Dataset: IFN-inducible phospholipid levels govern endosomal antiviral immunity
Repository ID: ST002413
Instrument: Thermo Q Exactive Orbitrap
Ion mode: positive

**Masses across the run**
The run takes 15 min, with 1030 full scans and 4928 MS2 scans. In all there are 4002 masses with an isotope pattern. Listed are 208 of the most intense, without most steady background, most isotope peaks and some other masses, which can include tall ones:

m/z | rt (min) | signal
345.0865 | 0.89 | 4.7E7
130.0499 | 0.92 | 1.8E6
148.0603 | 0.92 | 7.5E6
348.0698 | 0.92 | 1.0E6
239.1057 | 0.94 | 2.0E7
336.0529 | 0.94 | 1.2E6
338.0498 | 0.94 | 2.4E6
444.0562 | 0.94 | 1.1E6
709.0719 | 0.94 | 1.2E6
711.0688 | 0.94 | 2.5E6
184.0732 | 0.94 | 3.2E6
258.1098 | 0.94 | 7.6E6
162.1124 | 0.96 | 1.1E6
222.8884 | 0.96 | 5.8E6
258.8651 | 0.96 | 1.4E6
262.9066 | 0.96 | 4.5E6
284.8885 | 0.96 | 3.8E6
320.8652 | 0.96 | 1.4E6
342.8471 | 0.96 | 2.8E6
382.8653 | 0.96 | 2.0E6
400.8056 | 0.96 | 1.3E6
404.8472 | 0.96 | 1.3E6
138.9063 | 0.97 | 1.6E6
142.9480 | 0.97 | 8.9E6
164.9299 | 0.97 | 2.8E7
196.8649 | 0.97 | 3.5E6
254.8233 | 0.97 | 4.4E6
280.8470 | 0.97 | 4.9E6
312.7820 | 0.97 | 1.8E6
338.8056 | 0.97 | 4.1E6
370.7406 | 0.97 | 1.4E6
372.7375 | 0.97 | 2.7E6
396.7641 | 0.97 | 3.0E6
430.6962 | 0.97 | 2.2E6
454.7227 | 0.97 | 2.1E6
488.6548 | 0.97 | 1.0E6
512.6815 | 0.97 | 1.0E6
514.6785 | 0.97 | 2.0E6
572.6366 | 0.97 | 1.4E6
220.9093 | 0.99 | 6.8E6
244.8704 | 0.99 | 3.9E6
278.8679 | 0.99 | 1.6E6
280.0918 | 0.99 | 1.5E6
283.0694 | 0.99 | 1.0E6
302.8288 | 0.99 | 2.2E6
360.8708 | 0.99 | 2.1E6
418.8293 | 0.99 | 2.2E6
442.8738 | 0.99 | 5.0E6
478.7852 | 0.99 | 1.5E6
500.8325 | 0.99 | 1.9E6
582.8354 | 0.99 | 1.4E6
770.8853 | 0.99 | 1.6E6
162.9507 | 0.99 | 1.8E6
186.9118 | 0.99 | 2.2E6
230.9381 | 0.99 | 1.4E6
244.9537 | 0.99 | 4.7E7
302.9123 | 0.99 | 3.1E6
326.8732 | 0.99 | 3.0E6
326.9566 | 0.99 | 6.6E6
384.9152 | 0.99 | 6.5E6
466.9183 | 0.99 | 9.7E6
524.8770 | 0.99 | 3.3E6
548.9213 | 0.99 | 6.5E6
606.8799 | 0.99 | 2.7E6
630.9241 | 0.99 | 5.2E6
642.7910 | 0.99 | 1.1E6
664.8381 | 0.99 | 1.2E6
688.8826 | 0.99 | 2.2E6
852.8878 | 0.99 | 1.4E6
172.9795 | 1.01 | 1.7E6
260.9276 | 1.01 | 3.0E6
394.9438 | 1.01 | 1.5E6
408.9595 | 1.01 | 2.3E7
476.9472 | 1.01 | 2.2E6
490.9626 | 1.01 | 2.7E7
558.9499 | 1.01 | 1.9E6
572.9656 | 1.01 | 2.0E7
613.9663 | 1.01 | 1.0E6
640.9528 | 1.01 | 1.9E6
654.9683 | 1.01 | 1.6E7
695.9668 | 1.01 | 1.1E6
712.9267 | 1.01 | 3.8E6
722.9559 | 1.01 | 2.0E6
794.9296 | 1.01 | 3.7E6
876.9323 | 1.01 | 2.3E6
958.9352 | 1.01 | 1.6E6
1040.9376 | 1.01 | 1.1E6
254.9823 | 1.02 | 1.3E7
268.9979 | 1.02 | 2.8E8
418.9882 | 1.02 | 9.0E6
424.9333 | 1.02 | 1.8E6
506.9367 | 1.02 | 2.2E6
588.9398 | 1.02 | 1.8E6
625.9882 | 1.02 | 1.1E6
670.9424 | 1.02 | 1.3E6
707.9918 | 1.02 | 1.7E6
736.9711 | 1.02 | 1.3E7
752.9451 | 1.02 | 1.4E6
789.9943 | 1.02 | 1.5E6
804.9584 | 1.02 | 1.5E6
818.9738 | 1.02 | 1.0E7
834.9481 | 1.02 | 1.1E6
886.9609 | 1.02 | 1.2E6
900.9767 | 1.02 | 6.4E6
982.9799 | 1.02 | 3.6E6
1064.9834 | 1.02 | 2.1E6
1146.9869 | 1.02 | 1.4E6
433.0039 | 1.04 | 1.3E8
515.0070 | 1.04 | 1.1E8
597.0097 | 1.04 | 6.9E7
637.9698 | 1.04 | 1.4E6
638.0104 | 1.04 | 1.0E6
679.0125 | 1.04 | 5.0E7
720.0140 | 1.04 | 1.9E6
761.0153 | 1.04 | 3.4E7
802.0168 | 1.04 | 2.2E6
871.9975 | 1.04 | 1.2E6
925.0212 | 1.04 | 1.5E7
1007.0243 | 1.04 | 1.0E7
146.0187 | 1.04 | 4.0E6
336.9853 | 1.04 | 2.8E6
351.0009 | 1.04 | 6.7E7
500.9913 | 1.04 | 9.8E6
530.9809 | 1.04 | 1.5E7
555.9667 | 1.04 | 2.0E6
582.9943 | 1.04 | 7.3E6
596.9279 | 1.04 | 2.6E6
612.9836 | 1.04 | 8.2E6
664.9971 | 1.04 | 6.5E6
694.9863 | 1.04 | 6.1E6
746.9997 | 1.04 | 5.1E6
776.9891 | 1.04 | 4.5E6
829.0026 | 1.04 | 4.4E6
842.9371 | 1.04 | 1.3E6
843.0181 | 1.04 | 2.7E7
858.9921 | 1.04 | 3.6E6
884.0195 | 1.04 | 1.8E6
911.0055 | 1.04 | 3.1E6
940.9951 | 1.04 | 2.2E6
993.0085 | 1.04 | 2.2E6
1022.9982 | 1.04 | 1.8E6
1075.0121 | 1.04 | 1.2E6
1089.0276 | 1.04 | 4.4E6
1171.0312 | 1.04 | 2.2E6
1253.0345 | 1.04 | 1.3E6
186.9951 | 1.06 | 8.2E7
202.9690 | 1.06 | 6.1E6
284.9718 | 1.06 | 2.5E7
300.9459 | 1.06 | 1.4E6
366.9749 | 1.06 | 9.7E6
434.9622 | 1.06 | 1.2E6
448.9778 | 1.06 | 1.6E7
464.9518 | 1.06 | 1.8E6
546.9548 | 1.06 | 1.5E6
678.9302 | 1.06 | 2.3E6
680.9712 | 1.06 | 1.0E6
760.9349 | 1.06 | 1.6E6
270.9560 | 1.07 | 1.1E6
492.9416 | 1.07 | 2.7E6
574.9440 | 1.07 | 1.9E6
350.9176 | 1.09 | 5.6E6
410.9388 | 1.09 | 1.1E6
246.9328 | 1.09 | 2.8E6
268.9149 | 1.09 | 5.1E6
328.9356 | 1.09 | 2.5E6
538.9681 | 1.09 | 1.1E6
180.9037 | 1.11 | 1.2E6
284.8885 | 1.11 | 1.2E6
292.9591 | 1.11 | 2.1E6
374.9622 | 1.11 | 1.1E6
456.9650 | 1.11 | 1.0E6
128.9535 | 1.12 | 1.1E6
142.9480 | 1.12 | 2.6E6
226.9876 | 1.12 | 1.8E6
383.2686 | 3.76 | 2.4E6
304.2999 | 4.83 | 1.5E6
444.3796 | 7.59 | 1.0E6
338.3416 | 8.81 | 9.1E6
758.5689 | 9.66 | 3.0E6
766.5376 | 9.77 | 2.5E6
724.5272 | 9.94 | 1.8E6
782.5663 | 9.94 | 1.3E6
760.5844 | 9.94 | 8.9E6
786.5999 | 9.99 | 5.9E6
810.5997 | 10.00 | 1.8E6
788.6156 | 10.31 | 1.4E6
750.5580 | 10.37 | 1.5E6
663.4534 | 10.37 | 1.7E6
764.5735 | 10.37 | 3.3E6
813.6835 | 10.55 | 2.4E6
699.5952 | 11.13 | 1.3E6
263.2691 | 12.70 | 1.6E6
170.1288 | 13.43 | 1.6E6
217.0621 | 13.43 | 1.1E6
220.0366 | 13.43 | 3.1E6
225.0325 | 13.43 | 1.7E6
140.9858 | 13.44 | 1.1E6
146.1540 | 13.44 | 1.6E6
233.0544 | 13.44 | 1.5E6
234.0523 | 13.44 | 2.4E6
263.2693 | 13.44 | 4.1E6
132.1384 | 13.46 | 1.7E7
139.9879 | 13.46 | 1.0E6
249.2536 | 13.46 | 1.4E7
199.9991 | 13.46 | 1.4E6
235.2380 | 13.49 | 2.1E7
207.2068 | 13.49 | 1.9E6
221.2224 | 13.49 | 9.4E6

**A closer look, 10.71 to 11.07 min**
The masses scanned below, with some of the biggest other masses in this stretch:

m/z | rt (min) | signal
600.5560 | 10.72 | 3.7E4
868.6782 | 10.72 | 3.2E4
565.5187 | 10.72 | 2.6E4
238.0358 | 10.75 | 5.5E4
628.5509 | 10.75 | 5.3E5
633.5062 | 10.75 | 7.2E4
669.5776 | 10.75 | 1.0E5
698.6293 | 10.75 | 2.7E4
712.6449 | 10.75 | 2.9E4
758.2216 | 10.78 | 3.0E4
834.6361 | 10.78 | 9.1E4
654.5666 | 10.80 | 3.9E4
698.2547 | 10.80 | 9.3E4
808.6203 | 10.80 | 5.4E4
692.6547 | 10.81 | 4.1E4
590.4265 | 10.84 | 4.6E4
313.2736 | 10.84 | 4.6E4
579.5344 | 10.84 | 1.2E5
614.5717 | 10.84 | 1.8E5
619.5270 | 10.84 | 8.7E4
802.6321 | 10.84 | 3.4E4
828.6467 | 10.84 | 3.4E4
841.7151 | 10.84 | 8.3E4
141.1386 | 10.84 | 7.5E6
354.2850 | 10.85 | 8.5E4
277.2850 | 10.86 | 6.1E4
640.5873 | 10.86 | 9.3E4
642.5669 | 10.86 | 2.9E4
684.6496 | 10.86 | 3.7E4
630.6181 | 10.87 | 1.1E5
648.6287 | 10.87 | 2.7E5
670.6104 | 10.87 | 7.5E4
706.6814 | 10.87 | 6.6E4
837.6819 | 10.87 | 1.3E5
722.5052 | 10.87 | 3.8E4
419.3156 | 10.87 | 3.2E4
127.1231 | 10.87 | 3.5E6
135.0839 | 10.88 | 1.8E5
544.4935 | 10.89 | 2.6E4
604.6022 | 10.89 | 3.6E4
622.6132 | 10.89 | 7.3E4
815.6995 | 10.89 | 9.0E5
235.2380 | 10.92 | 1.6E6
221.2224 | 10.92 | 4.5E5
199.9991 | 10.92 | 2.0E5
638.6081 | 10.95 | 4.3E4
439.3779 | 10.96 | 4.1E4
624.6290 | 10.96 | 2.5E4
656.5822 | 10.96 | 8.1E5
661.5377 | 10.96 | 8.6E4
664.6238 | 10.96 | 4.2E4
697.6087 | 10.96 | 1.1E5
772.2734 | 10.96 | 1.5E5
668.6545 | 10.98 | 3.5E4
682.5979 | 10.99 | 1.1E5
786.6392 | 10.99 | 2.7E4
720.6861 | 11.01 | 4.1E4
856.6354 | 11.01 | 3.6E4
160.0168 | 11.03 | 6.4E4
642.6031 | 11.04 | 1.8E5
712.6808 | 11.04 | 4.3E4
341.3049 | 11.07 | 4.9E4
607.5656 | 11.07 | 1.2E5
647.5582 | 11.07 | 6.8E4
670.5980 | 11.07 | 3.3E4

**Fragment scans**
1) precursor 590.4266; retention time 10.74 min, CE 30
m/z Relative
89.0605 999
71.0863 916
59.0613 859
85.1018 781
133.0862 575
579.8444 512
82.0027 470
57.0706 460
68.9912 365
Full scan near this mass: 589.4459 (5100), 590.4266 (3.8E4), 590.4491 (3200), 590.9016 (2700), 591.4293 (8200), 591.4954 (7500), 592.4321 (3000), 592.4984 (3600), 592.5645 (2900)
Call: C31H60NO9+; most likely C31H56O9 as [M+NH4]+. No structure assigned. A better scan would help confirm this. (p = 0.74).
Ranked candidates for C31H56O9 [M+NH4]+:
- CCCCCCCCCc1ccc(OCCOCCOCCOCCOCCOCCOCCOCCO)cc1: 0.32
- something else: 0.68

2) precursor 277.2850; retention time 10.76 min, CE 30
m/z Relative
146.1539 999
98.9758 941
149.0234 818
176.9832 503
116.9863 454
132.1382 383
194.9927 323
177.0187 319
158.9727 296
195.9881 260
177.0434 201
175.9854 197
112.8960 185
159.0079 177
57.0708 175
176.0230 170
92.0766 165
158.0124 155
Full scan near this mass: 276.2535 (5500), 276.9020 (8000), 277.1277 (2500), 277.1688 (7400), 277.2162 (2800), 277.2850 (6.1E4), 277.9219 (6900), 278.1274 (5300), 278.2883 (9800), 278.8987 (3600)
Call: Fragments with one fitting formula: 132.1382 C7H18NO+.

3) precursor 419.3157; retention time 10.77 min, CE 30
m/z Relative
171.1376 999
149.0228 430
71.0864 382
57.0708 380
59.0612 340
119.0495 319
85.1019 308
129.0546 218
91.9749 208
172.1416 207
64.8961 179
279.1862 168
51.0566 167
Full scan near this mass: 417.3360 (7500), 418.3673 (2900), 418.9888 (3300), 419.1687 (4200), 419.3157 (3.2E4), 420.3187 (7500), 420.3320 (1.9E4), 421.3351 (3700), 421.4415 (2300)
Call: Best ion formula, uncertain: C26H43O4+. The call may need more than this one scan.

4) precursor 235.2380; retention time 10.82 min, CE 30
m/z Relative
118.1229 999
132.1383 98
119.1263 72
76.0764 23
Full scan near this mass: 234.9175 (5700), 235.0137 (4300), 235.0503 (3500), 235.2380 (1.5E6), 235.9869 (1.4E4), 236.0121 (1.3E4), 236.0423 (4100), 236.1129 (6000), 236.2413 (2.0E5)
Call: Best ion formula, uncertain: C12H31N2O2+. The call may need more than this one scan. (p = 0.67)

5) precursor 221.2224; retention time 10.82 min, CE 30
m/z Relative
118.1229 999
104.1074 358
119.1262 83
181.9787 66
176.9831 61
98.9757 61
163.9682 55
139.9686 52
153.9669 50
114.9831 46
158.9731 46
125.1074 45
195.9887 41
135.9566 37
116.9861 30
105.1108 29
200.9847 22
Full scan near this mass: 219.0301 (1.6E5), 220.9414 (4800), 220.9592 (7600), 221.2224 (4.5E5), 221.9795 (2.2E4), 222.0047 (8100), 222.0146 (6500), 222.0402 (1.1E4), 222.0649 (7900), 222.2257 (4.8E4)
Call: Fragments with one fitting formula: 118.1229 C6H16NO+, 104.1074 C5H14NO+.

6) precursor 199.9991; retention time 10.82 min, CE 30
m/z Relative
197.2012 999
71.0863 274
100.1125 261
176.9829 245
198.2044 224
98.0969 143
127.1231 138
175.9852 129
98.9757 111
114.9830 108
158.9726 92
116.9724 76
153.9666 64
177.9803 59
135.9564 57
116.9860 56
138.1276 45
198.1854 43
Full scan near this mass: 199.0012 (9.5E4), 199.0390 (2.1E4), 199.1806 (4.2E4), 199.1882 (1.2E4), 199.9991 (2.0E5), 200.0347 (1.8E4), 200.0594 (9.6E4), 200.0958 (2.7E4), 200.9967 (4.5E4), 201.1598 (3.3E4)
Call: Unknown. The spectrum may be mixed.

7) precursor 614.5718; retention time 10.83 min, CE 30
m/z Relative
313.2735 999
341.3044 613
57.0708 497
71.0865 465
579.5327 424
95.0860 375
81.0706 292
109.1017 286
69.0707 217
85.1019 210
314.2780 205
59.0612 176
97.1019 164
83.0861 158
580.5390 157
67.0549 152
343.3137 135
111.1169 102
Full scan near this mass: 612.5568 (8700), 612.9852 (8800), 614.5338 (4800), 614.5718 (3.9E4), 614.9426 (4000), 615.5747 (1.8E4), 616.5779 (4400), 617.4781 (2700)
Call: Peaks explained: 71.0865 C5H11+, 57.0708 C4H9+. Ion formula C37H76NO5+; adduct and structure open. (p = 1.00) Likely class: Glycerolipids.

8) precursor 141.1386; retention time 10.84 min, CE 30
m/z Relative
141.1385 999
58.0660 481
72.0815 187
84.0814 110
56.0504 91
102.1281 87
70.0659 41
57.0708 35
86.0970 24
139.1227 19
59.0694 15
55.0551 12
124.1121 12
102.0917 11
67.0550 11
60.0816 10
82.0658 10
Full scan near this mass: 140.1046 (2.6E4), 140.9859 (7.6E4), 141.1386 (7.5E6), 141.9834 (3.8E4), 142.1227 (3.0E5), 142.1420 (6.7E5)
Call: Peaks explained: 84.0814 C5H10N+, 72.0815 C4H10N+, 58.0660 C3H8N+. C8H17N2+; most likely C8H16N2 as [M+H]+. No structure assigned. (p = 0.72)

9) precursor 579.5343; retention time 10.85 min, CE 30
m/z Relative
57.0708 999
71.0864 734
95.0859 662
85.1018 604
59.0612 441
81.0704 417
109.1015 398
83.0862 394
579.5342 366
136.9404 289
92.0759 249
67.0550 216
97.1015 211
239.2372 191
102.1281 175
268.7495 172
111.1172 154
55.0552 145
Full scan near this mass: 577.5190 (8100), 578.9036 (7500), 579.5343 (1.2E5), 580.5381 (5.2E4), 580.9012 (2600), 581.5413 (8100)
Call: Comes out with scan 7, and the two masses fit one molecule, C37H72O5, as [M+NH4]+ there and [M+H-H2O]+ here. That would make the ion C37H71O4+.

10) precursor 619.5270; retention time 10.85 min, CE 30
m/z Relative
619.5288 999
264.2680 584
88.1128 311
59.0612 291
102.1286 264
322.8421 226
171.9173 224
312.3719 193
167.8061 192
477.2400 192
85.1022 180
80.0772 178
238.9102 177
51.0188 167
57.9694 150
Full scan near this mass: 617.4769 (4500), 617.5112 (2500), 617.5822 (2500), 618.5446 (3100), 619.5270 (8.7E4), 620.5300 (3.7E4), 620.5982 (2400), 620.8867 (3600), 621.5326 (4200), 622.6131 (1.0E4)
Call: Comes out with scan 7, and the two masses fit one molecule, C37H72O5, as [M+NH4]+ there and [M+Na]+ here. The ion is then C37H72NaO5+.

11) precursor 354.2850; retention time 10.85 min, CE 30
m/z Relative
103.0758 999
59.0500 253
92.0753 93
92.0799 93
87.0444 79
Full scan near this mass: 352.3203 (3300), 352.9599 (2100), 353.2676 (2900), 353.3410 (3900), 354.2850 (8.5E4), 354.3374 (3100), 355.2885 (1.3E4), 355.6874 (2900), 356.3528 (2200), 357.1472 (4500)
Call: C17H40NO6+; most likely C17H36O6 as [M+NH4]+. No structure assigned. (p = 0.88). Likely class: Organooxygen compounds. A better scan would help confirm this.
Ranked candidates for C17H36O6 [M+NH4]+:
- CCCCOCCOCCOCOCCOCCOCCCC: 0.38
- something else: 0.62

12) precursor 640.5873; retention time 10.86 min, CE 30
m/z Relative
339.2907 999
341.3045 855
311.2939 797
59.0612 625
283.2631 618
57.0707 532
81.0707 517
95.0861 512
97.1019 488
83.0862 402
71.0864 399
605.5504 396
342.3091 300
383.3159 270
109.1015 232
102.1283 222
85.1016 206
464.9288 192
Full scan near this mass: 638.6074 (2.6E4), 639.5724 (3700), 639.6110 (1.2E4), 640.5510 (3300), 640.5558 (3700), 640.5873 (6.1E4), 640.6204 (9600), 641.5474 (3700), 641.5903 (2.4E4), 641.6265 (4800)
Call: Assigned ions: 339.2907 C21H39O3+, 97.1019 C7H13+, 95.0861 C7H11+, 83.0862 C6H11+, 81.0707 C6H9+, 57.0707 C4H9+. Best ion formula, uncertain: C39H78NO5+. (p = 0.89) Likely class: Glycerolipids.

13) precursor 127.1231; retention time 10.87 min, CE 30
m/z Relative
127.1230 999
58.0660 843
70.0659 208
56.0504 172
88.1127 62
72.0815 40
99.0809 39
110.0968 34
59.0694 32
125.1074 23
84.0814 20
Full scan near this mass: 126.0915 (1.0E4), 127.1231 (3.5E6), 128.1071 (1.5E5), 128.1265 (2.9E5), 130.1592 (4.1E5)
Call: Assigned product ions: 110.0968 C7H12N+, 88.1127 C5H14N+, 72.0815 C4H10N+, 70.0659 C4H8N+, 58.0660 C3H8N+, 56.0504 C3H6N+. C7H15N2+; most likely C7H14N2 as [M+H]+. No structure assigned. (p = 0.71)

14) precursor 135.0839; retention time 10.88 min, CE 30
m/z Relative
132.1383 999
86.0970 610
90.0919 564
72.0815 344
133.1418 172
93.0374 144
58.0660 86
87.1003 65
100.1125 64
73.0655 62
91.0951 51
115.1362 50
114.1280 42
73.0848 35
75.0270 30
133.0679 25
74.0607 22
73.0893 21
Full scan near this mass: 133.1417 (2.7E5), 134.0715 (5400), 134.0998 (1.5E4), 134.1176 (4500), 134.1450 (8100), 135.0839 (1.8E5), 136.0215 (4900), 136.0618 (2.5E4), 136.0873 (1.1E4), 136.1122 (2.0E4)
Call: Neutral losses: C3H6 to 93.0374. Fragments with one fitting formula: 73.0655 C4H9O+, 72.0815 C4H10N+, 58.0660 C3H8N+.

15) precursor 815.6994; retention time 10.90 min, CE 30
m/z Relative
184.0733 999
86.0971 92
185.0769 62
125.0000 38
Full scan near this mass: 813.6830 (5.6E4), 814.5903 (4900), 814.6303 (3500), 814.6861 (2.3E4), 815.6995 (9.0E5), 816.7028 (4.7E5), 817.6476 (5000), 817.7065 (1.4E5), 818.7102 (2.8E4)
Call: Fragments: 184.0733 C5H15NO4P+, 86.0971 C5H12N+. Level 3: SM 42:1;O2 | C47H95N2O6P | [M+H]+.

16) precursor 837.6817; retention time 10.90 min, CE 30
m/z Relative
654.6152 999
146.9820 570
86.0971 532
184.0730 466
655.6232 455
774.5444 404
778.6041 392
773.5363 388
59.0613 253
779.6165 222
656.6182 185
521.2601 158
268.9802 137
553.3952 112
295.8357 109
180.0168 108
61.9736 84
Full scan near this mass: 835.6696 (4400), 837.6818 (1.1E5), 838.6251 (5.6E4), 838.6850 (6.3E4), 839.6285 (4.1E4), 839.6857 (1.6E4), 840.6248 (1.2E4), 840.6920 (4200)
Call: Comes out with scan 15, and together they fit one molecule, C47H95N2O6P, as [M+H]+ there and [M+Na]+ here. That would make the ion C47H95N2NaO6P+.

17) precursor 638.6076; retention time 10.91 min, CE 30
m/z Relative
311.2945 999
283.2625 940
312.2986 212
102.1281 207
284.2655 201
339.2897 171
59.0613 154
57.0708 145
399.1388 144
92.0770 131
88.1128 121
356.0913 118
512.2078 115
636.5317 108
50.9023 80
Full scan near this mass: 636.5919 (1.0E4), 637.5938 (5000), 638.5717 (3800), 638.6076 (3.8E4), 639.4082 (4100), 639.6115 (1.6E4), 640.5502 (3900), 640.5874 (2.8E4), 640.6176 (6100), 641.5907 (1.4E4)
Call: Best ion formula, uncertain: C40H80NO4+. A better scan would help confirm this.

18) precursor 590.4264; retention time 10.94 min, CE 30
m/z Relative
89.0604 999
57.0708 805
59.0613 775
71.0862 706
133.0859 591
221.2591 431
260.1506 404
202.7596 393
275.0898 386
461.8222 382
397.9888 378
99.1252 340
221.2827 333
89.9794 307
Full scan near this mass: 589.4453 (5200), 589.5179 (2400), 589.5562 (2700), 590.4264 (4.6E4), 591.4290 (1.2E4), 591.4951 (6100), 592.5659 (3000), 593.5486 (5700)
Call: Assigned ions: 260.1506 C12H22NO5+, 71.0862 C5H11+, 57.0708 C4H9+. Best ion formula, uncertain: C31H60NO9+.

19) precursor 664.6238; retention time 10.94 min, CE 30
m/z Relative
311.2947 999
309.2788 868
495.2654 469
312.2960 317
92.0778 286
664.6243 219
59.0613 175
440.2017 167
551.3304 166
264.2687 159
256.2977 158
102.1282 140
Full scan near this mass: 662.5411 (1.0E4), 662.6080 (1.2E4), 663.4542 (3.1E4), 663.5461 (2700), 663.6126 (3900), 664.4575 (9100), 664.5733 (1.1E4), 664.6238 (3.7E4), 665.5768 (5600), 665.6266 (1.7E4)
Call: Best ion formula, uncertain: C42H82NO4+. A better scan would help confirm this.

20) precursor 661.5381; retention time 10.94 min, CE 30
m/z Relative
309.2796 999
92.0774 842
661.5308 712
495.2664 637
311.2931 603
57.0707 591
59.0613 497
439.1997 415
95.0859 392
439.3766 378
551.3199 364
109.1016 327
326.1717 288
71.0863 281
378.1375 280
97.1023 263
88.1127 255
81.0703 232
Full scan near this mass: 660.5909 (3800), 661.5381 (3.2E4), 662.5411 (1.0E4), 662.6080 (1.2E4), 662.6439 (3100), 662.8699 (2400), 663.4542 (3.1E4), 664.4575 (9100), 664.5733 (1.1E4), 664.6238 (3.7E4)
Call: Fragments with one fitting formula: 109.1016 C8H13+, 95.0859 C7H11+, 88.1127 C5H14N+, 71.0863 C5H11+, 57.0707 C4H9+.

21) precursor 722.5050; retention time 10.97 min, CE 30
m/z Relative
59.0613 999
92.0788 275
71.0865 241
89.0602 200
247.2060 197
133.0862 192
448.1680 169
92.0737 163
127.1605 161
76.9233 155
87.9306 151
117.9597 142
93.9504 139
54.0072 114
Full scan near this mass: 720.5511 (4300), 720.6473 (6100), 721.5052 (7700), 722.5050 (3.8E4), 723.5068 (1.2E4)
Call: Best ion formula, uncertain: C37H72NO12+. Much of the strong signal is not assigned to this ion.

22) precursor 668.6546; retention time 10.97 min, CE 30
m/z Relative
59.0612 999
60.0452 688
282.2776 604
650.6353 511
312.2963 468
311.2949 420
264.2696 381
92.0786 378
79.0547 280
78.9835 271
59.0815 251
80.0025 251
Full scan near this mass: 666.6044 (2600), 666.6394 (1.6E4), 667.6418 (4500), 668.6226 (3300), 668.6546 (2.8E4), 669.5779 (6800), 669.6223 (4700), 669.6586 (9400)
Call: Fragments: 311.2949 C20H39O2+, 60.0452 C2H6NO+. Best ion formula, uncertain: C42H86NO4+.

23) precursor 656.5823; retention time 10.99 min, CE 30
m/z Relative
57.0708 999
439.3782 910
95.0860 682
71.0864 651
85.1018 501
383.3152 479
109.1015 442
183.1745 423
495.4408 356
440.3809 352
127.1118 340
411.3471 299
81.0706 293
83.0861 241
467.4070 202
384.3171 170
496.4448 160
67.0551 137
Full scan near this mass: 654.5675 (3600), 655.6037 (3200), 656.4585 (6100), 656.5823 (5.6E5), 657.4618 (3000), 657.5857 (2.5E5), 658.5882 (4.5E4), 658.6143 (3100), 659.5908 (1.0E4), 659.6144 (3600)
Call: Assigned product ions: 95.0860 C7H11+, 57.0708 C4H9+. triacylglycerol; TG 36:0; C39H74O6; [M+NH4]+. Only the total of carbons and double bonds is known.

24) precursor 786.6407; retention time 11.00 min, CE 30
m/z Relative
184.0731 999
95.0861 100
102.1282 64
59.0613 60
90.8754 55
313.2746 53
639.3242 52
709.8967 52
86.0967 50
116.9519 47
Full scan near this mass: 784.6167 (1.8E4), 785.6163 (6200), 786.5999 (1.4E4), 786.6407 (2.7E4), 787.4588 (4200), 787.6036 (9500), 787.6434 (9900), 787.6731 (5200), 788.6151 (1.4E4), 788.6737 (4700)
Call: Best ion formula, uncertain: C45H89NO7P+. (p = 0.89) Likely class: Glycerophospholipids. A better scan would help confirm this.

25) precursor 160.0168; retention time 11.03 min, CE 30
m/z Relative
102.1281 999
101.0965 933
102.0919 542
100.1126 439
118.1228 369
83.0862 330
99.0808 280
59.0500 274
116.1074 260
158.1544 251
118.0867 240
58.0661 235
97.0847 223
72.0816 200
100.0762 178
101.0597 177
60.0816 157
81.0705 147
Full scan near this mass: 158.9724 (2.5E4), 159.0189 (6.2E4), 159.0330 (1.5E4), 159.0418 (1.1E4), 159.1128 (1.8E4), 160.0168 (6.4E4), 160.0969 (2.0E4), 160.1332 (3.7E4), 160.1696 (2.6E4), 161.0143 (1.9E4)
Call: No confident match or formula. The spectrum may be mixed.

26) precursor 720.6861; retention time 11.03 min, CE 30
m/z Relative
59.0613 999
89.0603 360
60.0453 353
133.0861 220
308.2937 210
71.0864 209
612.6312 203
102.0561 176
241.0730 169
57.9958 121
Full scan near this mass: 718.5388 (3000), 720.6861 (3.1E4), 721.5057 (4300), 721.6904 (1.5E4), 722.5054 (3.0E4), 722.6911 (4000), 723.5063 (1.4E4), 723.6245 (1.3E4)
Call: Fragments with one fitting formula: 133.0861 C6H13O3+, 89.0603 C4H9O2+, 71.0864 C5H11+.

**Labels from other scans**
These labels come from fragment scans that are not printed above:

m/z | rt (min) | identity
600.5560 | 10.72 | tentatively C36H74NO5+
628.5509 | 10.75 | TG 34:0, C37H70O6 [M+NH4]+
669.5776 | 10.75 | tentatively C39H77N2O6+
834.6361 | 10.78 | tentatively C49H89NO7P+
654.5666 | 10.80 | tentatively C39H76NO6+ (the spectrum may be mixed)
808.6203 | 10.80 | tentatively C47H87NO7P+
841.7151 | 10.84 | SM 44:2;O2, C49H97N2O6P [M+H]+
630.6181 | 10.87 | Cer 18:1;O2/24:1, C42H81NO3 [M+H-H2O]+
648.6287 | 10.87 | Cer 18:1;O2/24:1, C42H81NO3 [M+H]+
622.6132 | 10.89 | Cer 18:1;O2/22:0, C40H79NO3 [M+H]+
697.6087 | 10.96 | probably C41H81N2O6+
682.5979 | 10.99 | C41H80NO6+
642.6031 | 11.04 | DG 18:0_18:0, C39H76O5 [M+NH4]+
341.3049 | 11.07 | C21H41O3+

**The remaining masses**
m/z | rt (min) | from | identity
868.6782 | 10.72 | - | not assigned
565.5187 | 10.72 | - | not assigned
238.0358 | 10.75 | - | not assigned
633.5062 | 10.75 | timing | probably [M+Na]+ of the molecule that gives 628.5509 (TG 34:0)
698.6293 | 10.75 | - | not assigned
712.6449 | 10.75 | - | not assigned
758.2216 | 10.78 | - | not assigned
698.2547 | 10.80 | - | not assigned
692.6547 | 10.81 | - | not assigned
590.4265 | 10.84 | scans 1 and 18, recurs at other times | probably C31H56O9 [M+NH4]+ (perhaps background, or a peak's tail)
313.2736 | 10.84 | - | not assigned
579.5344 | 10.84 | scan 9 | probably C37H72O5 [M+H-H2O]+
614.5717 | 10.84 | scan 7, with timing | probably [M+NH4]+ of the molecule that gives 579.5344 (C37H72O5)
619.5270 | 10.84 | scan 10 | probably C37H72NaO5+ (the spectrum may be mixed)
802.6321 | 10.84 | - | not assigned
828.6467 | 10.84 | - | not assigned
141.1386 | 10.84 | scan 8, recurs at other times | probably C8H16N2 [M+H]+ (perhaps background, or a peak's tail)
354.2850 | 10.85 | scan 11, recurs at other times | probably C17H36O6 [M+NH4]+ (perhaps background, or a peak's tail)
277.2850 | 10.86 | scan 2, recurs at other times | not assigned (perhaps background, or a peak's tail)
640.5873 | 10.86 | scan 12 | tentatively C39H78NO5+
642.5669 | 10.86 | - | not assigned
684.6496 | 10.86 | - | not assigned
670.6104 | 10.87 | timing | probably [M+Na]+ of the molecule that gives 648.6287 (Cer 18:1;O2/24:1)
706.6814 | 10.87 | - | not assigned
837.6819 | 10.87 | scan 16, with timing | probably [M+Na]+ of the molecule that gives 815.6995 (SM 42:1;O2)
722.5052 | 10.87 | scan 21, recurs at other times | tentatively C37H72NO12+ (the spectrum may be mixed) (perhaps background, or a peak's tail)
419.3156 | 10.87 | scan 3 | tentatively C26H43O4+
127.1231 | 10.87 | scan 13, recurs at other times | probably C7H14N2 [M+H]+ (perhaps background, or a peak's tail)
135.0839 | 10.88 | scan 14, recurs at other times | not assigned (perhaps background, or a peak's tail)
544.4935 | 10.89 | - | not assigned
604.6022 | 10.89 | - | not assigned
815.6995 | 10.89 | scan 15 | SM 42:1;O2, C47H95N2O6P [M+H]+
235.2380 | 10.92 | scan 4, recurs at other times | tentatively C12H31N2O2+ (perhaps background, or a peak's tail)
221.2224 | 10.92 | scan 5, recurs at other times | not assigned (perhaps background, or a peak's tail)
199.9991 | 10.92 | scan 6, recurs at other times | not assigned (perhaps background, or a peak's tail)
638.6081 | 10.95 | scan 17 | tentatively C40H80NO4+
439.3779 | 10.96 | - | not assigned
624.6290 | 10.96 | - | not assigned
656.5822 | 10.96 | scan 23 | TG 36:0, C39H74O6 [M+NH4]+
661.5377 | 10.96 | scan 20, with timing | probably [M+Na]+ of the molecule that gives 656.5822 (TG 36:0)
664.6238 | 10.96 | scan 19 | tentatively C42H82NO4+
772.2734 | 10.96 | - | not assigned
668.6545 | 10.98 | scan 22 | tentatively C42H86NO4+
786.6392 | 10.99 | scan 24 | tentatively C45H89NO7P+
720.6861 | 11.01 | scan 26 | not assigned
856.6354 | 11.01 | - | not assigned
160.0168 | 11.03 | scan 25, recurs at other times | not assigned (perhaps background, or a peak's tail)
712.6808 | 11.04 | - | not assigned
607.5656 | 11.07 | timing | probably [M+H-H2O]+ of the molecule that gives 642.6031 (DG 18:0_18:0)
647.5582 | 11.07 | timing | probably [M+Na]+ of the molecule that gives 642.6031 (DG 18:0_18:0)
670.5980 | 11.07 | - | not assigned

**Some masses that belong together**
- At 10.75 min, 2 masses probably come from one molecule, TG 34:0 (C37H70O6): 628.5509 [M+NH4]+ and 633.5062 [M+Na]+.
- At 10.84 min, 2 masses probably come from one molecule, C37H72O5: 579.5344 [M+H-H2O]+ and 614.5717 [M+NH4]+.
- At 10.87 min, 2 masses probably come from one molecule, Cer 18:1;O2/24:1 (C42H81NO3): 648.6287 [M+H]+ and 670.6104 [M+Na]+.
- At 10.89 min, 2 masses probably come from one molecule, SM 42:1;O2 (C47H95N2O6P): 815.6995 [M+H]+ and 837.6819 [M+Na]+.
- At 10.96 min, 2 masses probably come from one molecule, TG 36:0 (C39H74O6): 656.5822 [M+NH4]+ and 661.5377 [M+Na]+.
- At 11.04 min, 3 masses probably come from one molecule, DG 18:0_18:0 (C39H76O5): 642.6031 [M+NH4]+, 647.5582 [M+Na]+ and 607.5656 [M+H-H2O]+.